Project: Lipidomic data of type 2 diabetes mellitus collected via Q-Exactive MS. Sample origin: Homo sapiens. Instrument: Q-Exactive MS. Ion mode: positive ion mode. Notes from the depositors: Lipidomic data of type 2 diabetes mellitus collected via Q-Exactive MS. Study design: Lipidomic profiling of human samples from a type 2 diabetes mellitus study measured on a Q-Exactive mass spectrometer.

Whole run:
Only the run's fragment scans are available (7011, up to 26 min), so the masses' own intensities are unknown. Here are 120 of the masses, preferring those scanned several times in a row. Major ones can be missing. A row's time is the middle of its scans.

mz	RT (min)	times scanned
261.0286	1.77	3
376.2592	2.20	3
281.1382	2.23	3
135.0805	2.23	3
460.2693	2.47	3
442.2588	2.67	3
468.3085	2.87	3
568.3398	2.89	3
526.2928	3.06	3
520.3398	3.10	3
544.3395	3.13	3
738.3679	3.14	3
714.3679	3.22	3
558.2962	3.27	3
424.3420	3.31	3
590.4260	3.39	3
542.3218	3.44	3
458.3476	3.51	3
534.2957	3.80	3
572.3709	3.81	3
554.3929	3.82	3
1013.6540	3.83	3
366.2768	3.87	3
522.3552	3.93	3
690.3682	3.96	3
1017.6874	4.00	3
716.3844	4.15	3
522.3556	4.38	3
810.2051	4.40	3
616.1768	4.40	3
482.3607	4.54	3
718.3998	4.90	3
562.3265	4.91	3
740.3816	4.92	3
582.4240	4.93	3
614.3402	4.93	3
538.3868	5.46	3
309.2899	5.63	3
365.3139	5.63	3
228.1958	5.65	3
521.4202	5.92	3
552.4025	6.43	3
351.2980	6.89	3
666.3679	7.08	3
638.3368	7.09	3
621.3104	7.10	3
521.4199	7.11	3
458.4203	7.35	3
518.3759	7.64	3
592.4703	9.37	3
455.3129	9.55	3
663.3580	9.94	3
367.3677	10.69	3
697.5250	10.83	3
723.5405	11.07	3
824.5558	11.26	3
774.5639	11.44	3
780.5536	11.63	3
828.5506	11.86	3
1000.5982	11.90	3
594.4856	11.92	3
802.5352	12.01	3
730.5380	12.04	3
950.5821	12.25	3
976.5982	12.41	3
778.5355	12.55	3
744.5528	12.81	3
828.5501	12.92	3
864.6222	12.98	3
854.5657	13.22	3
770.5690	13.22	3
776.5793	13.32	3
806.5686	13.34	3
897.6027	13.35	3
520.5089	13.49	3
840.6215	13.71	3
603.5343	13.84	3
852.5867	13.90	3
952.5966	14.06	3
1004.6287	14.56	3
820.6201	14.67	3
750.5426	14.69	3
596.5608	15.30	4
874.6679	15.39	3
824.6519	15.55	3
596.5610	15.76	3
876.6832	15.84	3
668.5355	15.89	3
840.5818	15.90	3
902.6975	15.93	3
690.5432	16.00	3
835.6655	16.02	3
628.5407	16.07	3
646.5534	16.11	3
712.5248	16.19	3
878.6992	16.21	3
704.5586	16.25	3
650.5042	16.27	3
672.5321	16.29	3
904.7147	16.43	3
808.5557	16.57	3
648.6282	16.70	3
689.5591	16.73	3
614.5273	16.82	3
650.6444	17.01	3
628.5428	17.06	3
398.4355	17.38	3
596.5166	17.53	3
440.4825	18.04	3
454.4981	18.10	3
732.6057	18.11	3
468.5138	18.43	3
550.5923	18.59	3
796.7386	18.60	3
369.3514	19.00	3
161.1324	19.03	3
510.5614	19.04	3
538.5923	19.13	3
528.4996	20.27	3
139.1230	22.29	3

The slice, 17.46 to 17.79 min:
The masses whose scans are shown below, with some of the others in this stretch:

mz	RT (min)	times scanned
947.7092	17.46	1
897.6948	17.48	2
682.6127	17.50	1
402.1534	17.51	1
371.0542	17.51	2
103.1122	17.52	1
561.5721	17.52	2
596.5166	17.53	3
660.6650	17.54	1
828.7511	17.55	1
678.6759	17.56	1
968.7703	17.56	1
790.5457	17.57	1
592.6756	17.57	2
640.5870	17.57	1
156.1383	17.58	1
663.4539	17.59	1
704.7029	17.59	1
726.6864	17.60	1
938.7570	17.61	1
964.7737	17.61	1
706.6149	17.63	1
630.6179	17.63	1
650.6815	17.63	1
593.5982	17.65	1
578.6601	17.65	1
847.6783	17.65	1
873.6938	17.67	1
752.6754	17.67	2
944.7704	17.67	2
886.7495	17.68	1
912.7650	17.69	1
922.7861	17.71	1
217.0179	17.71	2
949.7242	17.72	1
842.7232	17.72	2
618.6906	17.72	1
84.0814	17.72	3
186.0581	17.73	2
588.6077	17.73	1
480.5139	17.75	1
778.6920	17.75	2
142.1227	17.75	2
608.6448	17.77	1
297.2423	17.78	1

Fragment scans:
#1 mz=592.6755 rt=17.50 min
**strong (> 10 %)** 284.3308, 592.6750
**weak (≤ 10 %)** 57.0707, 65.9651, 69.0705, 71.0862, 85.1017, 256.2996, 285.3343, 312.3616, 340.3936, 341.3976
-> Composition C41H86N+; not identified further. Estimated probability 0.97.
Annotated peaks:
592.6750 C41H86N+ (precursor)
85.1017 C6H13+
71.0862 C5H11+
69.0705 C5H9+
57.0707 C4H9+

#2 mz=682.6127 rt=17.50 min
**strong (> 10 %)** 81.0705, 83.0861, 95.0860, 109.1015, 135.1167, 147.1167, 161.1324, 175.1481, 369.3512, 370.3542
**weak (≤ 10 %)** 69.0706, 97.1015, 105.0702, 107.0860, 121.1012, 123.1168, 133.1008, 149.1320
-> Composition C45H80NO3+; not identified further. Estimated probability 0.95. Likely class: Steroids and steroid derivatives.
Annotated peaks:
175.1481 C13H19+
161.1324 C12H17+
149.1320 C11H17+
147.1167 C11H15+
135.1167 C10H15+
133.1008 C10H13+
123.1168 C9H15+
121.1012 C9H13+
109.1015 C8H13+
107.0860 C8H11+
105.0702 C8H9+
97.1015 C7H13+
95.0860 C7H11+
83.0861 C6H11+
81.0705 C6H9+
69.0706 C5H9+

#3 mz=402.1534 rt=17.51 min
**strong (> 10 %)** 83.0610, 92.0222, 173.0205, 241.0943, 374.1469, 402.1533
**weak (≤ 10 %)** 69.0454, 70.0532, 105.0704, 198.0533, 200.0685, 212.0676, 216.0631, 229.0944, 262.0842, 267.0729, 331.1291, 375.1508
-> Small ions: 83.0610 C4H7N2+. Ranked ion formulas (unconfirmed): C15H22ClN9NaO+ 0.33. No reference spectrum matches.

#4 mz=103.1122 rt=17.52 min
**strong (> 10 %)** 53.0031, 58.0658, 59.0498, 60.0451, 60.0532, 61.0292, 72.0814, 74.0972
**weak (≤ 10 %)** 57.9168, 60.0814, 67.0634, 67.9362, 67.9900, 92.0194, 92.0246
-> Small ions: 72.0814 C4H10N+, 59.0498 C3H7O+. No formula scored well. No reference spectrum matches.

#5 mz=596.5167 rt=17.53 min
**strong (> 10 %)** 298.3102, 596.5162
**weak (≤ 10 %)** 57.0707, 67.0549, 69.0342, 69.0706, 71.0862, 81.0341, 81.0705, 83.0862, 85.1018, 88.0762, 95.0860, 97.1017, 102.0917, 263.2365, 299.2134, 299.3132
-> Small ions: 102.0917 C5H12NO+, 97.1017 C7H13+, 95.0860 C7H11+, 88.0762 C4H10NO+, 85.1018 C6H13+, 83.0862 C6H11+, 81.0705 C6H9+, 81.0341 C5H5O+, 71.0862 C5H11+. No formula scored well. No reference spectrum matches.

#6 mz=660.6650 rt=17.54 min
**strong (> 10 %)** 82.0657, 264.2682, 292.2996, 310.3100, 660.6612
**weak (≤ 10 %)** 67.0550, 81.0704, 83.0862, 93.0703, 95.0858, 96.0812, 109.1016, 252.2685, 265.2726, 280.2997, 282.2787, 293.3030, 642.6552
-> Composition C44H86NO2+; not identified further.

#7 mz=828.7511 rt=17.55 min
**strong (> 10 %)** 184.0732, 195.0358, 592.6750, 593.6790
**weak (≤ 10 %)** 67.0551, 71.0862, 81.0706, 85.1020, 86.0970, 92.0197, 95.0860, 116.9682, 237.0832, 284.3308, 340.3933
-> Small ions: 95.0860 C7H11+, 71.0862 C5H11+. No formula scored well. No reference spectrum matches.

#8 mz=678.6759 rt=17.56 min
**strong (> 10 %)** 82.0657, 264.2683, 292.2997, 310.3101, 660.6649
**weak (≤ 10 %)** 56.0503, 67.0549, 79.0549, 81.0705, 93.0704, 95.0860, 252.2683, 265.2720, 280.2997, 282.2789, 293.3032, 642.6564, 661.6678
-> Lipid: Cer 44:1;O2 (C44H87NO3, [M+H]+).
Annotated peaks:
642.6564 C44H84NO+ (loss of 2 H2O)
95.0860 C7H11+
93.0704 C7H9+
82.0657 C5H8N+
81.0705 C6H9+
67.0549 C5H7+

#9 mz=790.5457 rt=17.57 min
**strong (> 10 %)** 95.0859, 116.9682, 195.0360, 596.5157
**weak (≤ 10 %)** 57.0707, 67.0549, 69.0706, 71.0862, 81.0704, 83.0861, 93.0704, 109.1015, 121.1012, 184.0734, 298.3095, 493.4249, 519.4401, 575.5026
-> Small ions: 95.0859 C7H11+, 81.0704 C6H9+, 67.0549 C5H7+. No formula scored well. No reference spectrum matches.

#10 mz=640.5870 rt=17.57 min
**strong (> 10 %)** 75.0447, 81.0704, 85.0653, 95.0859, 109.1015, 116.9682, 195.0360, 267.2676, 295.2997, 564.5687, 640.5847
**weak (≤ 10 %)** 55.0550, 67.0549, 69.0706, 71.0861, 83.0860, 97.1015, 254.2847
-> Tentative composition C39H78NO5+. Estimated probability 0.59.
Annotated peaks:
640.5847 C39H78NO5+ (precursor)
295.2997 C20H39O+
109.1015 C8H13+
97.1015 C7H13+
95.0859 C7H11+
85.0653 C5H9O+
83.0860 C6H11+
81.0704 C6H9+
75.0447 C3H7O2+
69.0706 C5H9+
67.0549 C5H7+
55.0550 C4H7+

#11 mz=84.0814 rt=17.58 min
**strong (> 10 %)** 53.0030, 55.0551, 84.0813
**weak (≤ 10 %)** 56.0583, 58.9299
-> Tentative composition C5H10N+. Estimated probability 0.85.
Annotated peaks:
84.0813 C5H10N+ (precursor)
55.0551 C4H7+ (loss of CH3N)

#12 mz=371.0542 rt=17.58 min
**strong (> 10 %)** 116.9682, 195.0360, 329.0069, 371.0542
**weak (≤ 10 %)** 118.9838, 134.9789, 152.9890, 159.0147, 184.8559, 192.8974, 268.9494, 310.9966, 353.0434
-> Reads as metal adduct ion. Estimated probability 0.78.

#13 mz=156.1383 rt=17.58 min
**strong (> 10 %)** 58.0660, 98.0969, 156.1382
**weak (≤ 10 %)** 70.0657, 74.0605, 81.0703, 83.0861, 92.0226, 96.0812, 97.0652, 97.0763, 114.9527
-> Tentatively Triacetonamine, CC1(C)CC(=O)CC(C)(C)N1 (C9H17NO, [M+H]+). Estimated probability 0.66.
Chance of each structure for C9H17NO [M+H]+:
Triacetonamine, CC1(C)CC(=O)CC(C)(C)N1 0.66
other 0.34
Annotated peaks:
156.1382 C9H18NO+ (precursor)
98.0969 C6H12N+ (loss of C3H6O)
96.0812 C6H10N+ (loss of C3H8O)
74.0605 C3H8NO+ (loss of C6H10)
70.0657 C4H8N+ (loss of C5H10O)
58.0660 C3H8N+ (loss of C6H10O)

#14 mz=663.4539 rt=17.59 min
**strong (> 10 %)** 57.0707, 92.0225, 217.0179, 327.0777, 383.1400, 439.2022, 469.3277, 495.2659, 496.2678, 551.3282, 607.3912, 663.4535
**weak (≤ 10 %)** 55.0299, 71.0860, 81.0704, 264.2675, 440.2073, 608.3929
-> Likely Tris(2,4-di-tert-butylphenyl)phosphate, CC(C)(C)c1ccc(OP(=O)(Oc2ccc(C(C)(C)C)cc2C(C)(C)C)Oc2ccc(C(C)(C)C)cc2C(C)(C)C)c(C(C)(C)C)c1 or a close isomer (C42H63O4P, [M+H]+).

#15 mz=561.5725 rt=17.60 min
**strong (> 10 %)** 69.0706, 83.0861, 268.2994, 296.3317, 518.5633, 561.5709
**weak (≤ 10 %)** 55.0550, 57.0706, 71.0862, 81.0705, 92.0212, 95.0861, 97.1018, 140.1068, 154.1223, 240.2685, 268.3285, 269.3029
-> Tentative composition C37H73N2O+.

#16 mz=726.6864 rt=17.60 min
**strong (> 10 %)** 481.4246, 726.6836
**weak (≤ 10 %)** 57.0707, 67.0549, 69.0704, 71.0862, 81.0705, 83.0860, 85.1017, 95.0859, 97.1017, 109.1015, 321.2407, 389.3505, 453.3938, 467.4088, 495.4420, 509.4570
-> Small ions: 109.1015 C8H13+, 97.1017 C7H13+, 95.0859 C7H11+, 85.1017 C6H13+, 83.0860 C6H11+, 81.0705 C6H9+, 71.0862 C5H11+, 69.0704 C5H9+, 67.0549 C5H7+. No formula scored well. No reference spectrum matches.

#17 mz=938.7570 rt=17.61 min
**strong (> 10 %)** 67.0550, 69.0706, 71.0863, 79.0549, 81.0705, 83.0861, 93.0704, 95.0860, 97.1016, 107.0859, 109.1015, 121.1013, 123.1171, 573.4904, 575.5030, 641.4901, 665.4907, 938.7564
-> Small ions: 123.1171 C9H15+, 121.1013 C9H13+, 109.1015 C8H13+, 107.0859 C8H11+, 97.1016 C7H13+, 95.0860 C7H11+, 93.0704 C7H9+, 83.0861 C6H11+, 81.0705 C6H9+, 79.0549 C6H7+. No formula scored well. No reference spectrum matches. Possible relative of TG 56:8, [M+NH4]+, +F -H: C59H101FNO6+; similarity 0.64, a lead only.

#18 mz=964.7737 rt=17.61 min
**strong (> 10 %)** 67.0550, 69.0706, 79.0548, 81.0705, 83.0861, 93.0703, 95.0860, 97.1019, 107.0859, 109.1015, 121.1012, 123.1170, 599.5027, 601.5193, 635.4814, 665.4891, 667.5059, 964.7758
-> Small ions: 123.1170 C9H15+, 121.1012 C9H13+, 109.1015 C8H13+, 107.0859 C8H11+, 97.1019 C7H13+, 95.0860 C7H11+, 93.0703 C7H9+, 83.0861 C6H11+, 81.0705 C6H9+, 79.0548 C6H7+. No formula scored well. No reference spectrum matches.

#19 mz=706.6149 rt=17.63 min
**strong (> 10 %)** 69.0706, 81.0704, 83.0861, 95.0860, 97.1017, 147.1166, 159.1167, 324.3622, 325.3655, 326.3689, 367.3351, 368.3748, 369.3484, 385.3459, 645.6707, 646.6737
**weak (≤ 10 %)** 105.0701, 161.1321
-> Tentative composition C47H80NO3+. A better scan would help confirm this.

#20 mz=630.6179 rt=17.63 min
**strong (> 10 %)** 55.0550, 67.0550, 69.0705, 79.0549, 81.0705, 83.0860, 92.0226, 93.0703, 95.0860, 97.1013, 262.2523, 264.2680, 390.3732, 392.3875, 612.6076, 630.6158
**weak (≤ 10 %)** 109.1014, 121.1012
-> Lipid: Cer 42:2;O2 (C42H81NO3, [M+H-H2O]+).
Annotated peaks:
630.6158 C42H80NO2+ (precursor)
390.3732 C26H48NO+
121.1012 C9H13+
109.1014 C8H13+
97.1013 C7H13+
95.0860 C7H11+
93.0703 C7H9+
83.0860 C6H11+
81.0705 C6H9+
79.0549 C6H7+
69.0705 C5H9+
67.0550 C5H7+
55.0550 C4H7+

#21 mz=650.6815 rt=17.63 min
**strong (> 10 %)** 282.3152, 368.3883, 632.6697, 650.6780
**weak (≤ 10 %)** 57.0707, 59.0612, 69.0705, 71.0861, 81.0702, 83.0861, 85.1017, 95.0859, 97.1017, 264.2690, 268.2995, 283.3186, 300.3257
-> Tentative composition C43H88NO2+.

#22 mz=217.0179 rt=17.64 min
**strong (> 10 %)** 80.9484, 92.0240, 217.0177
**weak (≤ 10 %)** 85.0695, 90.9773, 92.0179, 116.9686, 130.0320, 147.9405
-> Reads as inorganic or metal-containing ion. A better scan would help confirm this. Estimated probability 0.78.

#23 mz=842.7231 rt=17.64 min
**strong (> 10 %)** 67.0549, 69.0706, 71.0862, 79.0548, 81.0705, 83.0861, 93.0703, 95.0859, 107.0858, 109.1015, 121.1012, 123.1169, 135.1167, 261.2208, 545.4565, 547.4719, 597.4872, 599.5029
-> Lipid: TG 50:5 (C53H92O6, [M+NH4]+).
Annotated peaks:
545.4565 C35H61O4+
135.1167 C10H15+
123.1169 C9H15+
121.1012 C9H13+
109.1015 C8H13+
107.0858 C8H11+
95.0859 C7H11+
93.0703 C7H9+
83.0861 C6H11+
81.0705 C6H9+
79.0548 C6H7+
71.0862 C5H11+
69.0706 C5H9+
67.0549 C5H7+

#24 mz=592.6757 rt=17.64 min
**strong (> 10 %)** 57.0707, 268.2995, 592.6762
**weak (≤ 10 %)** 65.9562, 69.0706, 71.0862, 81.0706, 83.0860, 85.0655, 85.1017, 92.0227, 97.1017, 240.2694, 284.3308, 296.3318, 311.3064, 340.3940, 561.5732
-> Likely formula C41H85N ([M+H]+, ion C41H86N+). A better scan would help confirm this. Estimated probability 0.81.
Chance of each structure:
N-methyl-N-octadecyldocosan-1-amine, CCCCCCCCCCCCCCCCCCCCCCN(C)CCCCCCCCCCCCCCCCCC as [M+H]+ 0.20
docosyl-heptadecyl-dimethylazanium, CCCCCCCCCCCCCCCCCCCCCC[N+](C)(C)CCCCCCCCCCCCCCCCC as [M]+ 0.03
other 0.77
Annotated peaks:
592.6762 C41H86N+ (precursor)
340.3940 C23H50N+
296.3318 C20H42N+
240.2694 C16H34N+
97.1017 C7H13+
85.1017 C6H13+
83.0860 C6H11+
71.0862 C5H11+
69.0706 C5H9+
57.0707 C4H9+

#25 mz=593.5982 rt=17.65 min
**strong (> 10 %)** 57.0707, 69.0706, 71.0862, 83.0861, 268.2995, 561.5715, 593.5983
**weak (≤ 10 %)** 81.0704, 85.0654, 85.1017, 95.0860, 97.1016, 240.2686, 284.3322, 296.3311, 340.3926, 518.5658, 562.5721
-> Tentative composition C38H77N2O2+.

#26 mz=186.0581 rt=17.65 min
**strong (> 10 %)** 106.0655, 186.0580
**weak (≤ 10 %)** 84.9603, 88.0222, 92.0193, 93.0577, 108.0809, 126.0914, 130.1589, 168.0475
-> Tentative composition C8H12NO2S+. Estimated probability 0.62.
Annotated peaks:
186.0580 C8H12NO2S+ (precursor)
168.0475 C8H10NOS+ (loss of H2O)
126.0914 C7H12NO+ (loss of COS)
106.0655 C7H8N+ (loss of CH4O2S)
93.0577 C6H7N+•
88.0222 C3H6NS+ (loss of C5H6O2)

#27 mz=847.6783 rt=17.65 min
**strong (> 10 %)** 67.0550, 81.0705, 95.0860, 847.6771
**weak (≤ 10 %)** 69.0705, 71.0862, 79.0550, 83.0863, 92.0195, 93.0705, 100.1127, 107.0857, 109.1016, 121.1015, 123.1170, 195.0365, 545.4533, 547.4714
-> Appears at about the same time as scan 23, and together they fit one molecule, C53H92O6, as [M+NH4]+ there and [M+Na]+ here. The ion is then C53H92NaO6+.
Annotated peaks:
847.6771 C53H92NaO6+ (precursor)
547.4714 C33H64NaO4+
123.1170 C9H15+
121.1015 C9H13+
109.1016 C8H13+
107.0857 C8H11+
95.0860 C7H11+
93.0705 C7H9+
83.0863 C6H11+
81.0705 C6H9+
79.0550 C6H7+
71.0862 C5H11+
69.0705 C5H9+
67.0550 C5H7+

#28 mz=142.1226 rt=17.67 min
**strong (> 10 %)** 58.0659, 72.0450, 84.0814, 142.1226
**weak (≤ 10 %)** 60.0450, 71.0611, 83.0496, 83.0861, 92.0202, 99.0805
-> Likely formula C8H15NO ([M+H]+, ion C8H16NO+). Estimated probability 0.72.
Annotated peaks:
142.1226 C8H16NO+ (precursor)
84.0814 C5H10N+ (loss of C3H6O)
83.0861 C6H11+ (loss of C2H5NO)
83.0496 C5H7O+ (loss of C3H9N)
72.0450 C3H6NO+ (loss of C5H10)
60.0450 C2H6NO+ (loss of C6H10)
58.0659 C3H8N+ (loss of C5H8O)

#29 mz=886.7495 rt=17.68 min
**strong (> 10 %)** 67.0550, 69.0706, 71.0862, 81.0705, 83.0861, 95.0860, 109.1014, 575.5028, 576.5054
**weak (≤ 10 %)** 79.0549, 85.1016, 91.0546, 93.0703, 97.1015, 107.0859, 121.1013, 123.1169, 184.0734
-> Composition C55H100NO7+; not identified further. Estimated probability 0.97.
Annotated peaks:
123.1169 C9H15+
121.1013 C9H13+
109.1014 C8H13+
107.0859 C8H11+
97.1015 C7H13+
95.0860 C7H11+
93.0703 C7H9+
91.0546 C7H7+
85.1016 C6H13+
83.0861 C6H11+
81.0705 C6H9+
79.0549 C6H7+
71.0862 C5H11+
69.0706 C5H9+
67.0550 C5H7+

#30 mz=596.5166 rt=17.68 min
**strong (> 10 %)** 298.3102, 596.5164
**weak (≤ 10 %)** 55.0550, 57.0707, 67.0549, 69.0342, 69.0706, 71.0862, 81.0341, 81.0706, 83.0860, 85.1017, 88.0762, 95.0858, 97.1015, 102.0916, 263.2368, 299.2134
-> Small ions: 102.0916 C5H12NO+, 97.1015 C7H13+, 95.0858 C7H11+, 88.0762 C4H10NO+, 85.1017 C6H13+, 83.0860 C6H11+, 81.0706 C6H9+, 81.0341 C5H5O+, 71.0862 C5H11+, 69.0342 C4H5O+, 67.0549 C5H7+. No formula scored well. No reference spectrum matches.

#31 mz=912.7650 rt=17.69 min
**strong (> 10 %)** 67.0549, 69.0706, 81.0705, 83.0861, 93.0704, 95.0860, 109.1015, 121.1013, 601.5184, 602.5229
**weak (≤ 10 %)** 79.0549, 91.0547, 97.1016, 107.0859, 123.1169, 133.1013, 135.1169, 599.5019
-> Tentative composition C57H102NO7+. Estimated probability 0.80.
Annotated peaks:
135.1169 C10H15+
123.1169 C9H15+
121.1013 C9H13+
109.1015 C8H13+
107.0859 C8H11+
97.1016 C7H13+
95.0860 C7H11+
93.0704 C7H9+
91.0547 C7H7+
83.0861 C6H11+
81.0705 C6H9+
79.0549 C6H7+
69.0706 C5H9+
67.0549 C5H7+

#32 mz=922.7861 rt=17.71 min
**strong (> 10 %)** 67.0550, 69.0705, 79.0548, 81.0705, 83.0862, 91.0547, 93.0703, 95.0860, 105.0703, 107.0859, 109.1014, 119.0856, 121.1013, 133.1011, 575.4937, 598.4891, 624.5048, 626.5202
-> Tentative composition C59H104NO6+. Estimated probability 0.78.
Annotated peaks:
575.4937 C36H65NO4+•
133.1011 C10H13+
121.1013 C9H13+
119.0856 C9H11+
109.1014 C8H13+
107.0859 C8H11+
105.0703 C8H9+
95.0860 C7H11+
93.0703 C7H9+
91.0547 C7H7+
83.0862 C6H11+
81.0705 C6H9+
79.0548 C6H7+
69.0705 C5H9+
67.0550 C5H7+

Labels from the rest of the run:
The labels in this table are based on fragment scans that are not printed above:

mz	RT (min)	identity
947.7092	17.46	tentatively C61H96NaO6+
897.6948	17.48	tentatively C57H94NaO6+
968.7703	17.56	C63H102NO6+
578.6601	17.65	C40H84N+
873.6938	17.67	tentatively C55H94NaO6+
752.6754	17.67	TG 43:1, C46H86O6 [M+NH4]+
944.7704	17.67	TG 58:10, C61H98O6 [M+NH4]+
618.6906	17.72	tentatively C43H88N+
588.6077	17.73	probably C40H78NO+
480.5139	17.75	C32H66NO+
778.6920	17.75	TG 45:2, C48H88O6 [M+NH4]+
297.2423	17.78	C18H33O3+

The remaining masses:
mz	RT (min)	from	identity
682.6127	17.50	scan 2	C45H80NO3+
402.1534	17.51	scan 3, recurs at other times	unknown (perhaps background, or a peak's tail)
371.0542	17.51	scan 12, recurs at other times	probably a metal adduct ion (perhaps background, or a peak's tail)
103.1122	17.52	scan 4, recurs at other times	unknown (perhaps background, or a peak's tail)
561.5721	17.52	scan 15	tentatively C37H73N2O+
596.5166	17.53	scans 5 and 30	unknown
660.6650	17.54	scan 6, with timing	probably [M+H-H2O]+ of the molecule that gives 678.6759 (Cer 44:1;O2)
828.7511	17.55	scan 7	unknown
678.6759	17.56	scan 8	Cer 44:1;O2, C44H87NO3 [M+H]+
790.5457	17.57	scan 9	unknown
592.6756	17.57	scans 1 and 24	probably C41H85N [M+H]+
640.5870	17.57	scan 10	tentatively C39H78NO5+
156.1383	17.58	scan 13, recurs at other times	tentatively Triacetonamine, C9H17NO [M+H]+, usually a lab contaminant (perhaps background, or a peak's tail)
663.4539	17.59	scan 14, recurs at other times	likely Tris(2,4-di-tert-butylphenyl)phosphate or an isomer, C42H63O4P [M+H]+, usually a lab contaminant (perhaps background, or a peak's tail)
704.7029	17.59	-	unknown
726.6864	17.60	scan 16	unknown
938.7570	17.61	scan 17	unknown
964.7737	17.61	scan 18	unknown
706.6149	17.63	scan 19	tentatively C47H80NO3+
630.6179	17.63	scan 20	Cer 42:2;O2, C42H81NO3 [M+H-H2O]+
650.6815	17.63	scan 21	tentatively C43H88NO2+
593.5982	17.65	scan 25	tentatively C38H77N2O2+
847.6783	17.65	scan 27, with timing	probably [M+Na]+ of the molecule that gives 842.7232 (TG 50:5)
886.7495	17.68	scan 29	C55H100NO7+
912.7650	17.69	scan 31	tentatively C57H102NO7+
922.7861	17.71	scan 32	tentatively C59H104NO6+
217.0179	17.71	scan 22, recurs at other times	probably an inorganic or metal-containing ion (perhaps background, or a peak's tail)
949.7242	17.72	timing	probably [M+Na]+ of the molecule that gives 944.7704 (TG 58:10)
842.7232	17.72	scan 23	TG 50:5, C53H92O6 [M+NH4]+
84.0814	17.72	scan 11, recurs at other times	tentatively C5H10N+ (perhaps background, or a peak's tail)
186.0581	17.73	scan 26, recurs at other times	tentatively C8H12NO2S+ (perhaps background, or a peak's tail)
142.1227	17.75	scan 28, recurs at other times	probably C8H15NO [M+H]+ (perhaps background, or a peak's tail)
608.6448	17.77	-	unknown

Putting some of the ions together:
- At 17.56 min, 2 masses probably come from one molecule, Cer 44:1;O2 (C44H87NO3): 678.6759 [M+H]+ and 660.6650 [M+H-H2O]+.
- At 17.67 min, 2 masses probably come from one molecule, TG 58:10 (C61H98O6): 944.7704 [M+NH4]+ and 949.7242 [M+Na]+.
- At 17.72 min, 2 masses probably come from one molecule, TG 50:5 (C53H92O6): 842.7232 [M+NH4]+ and 847.6783 [M+Na]+.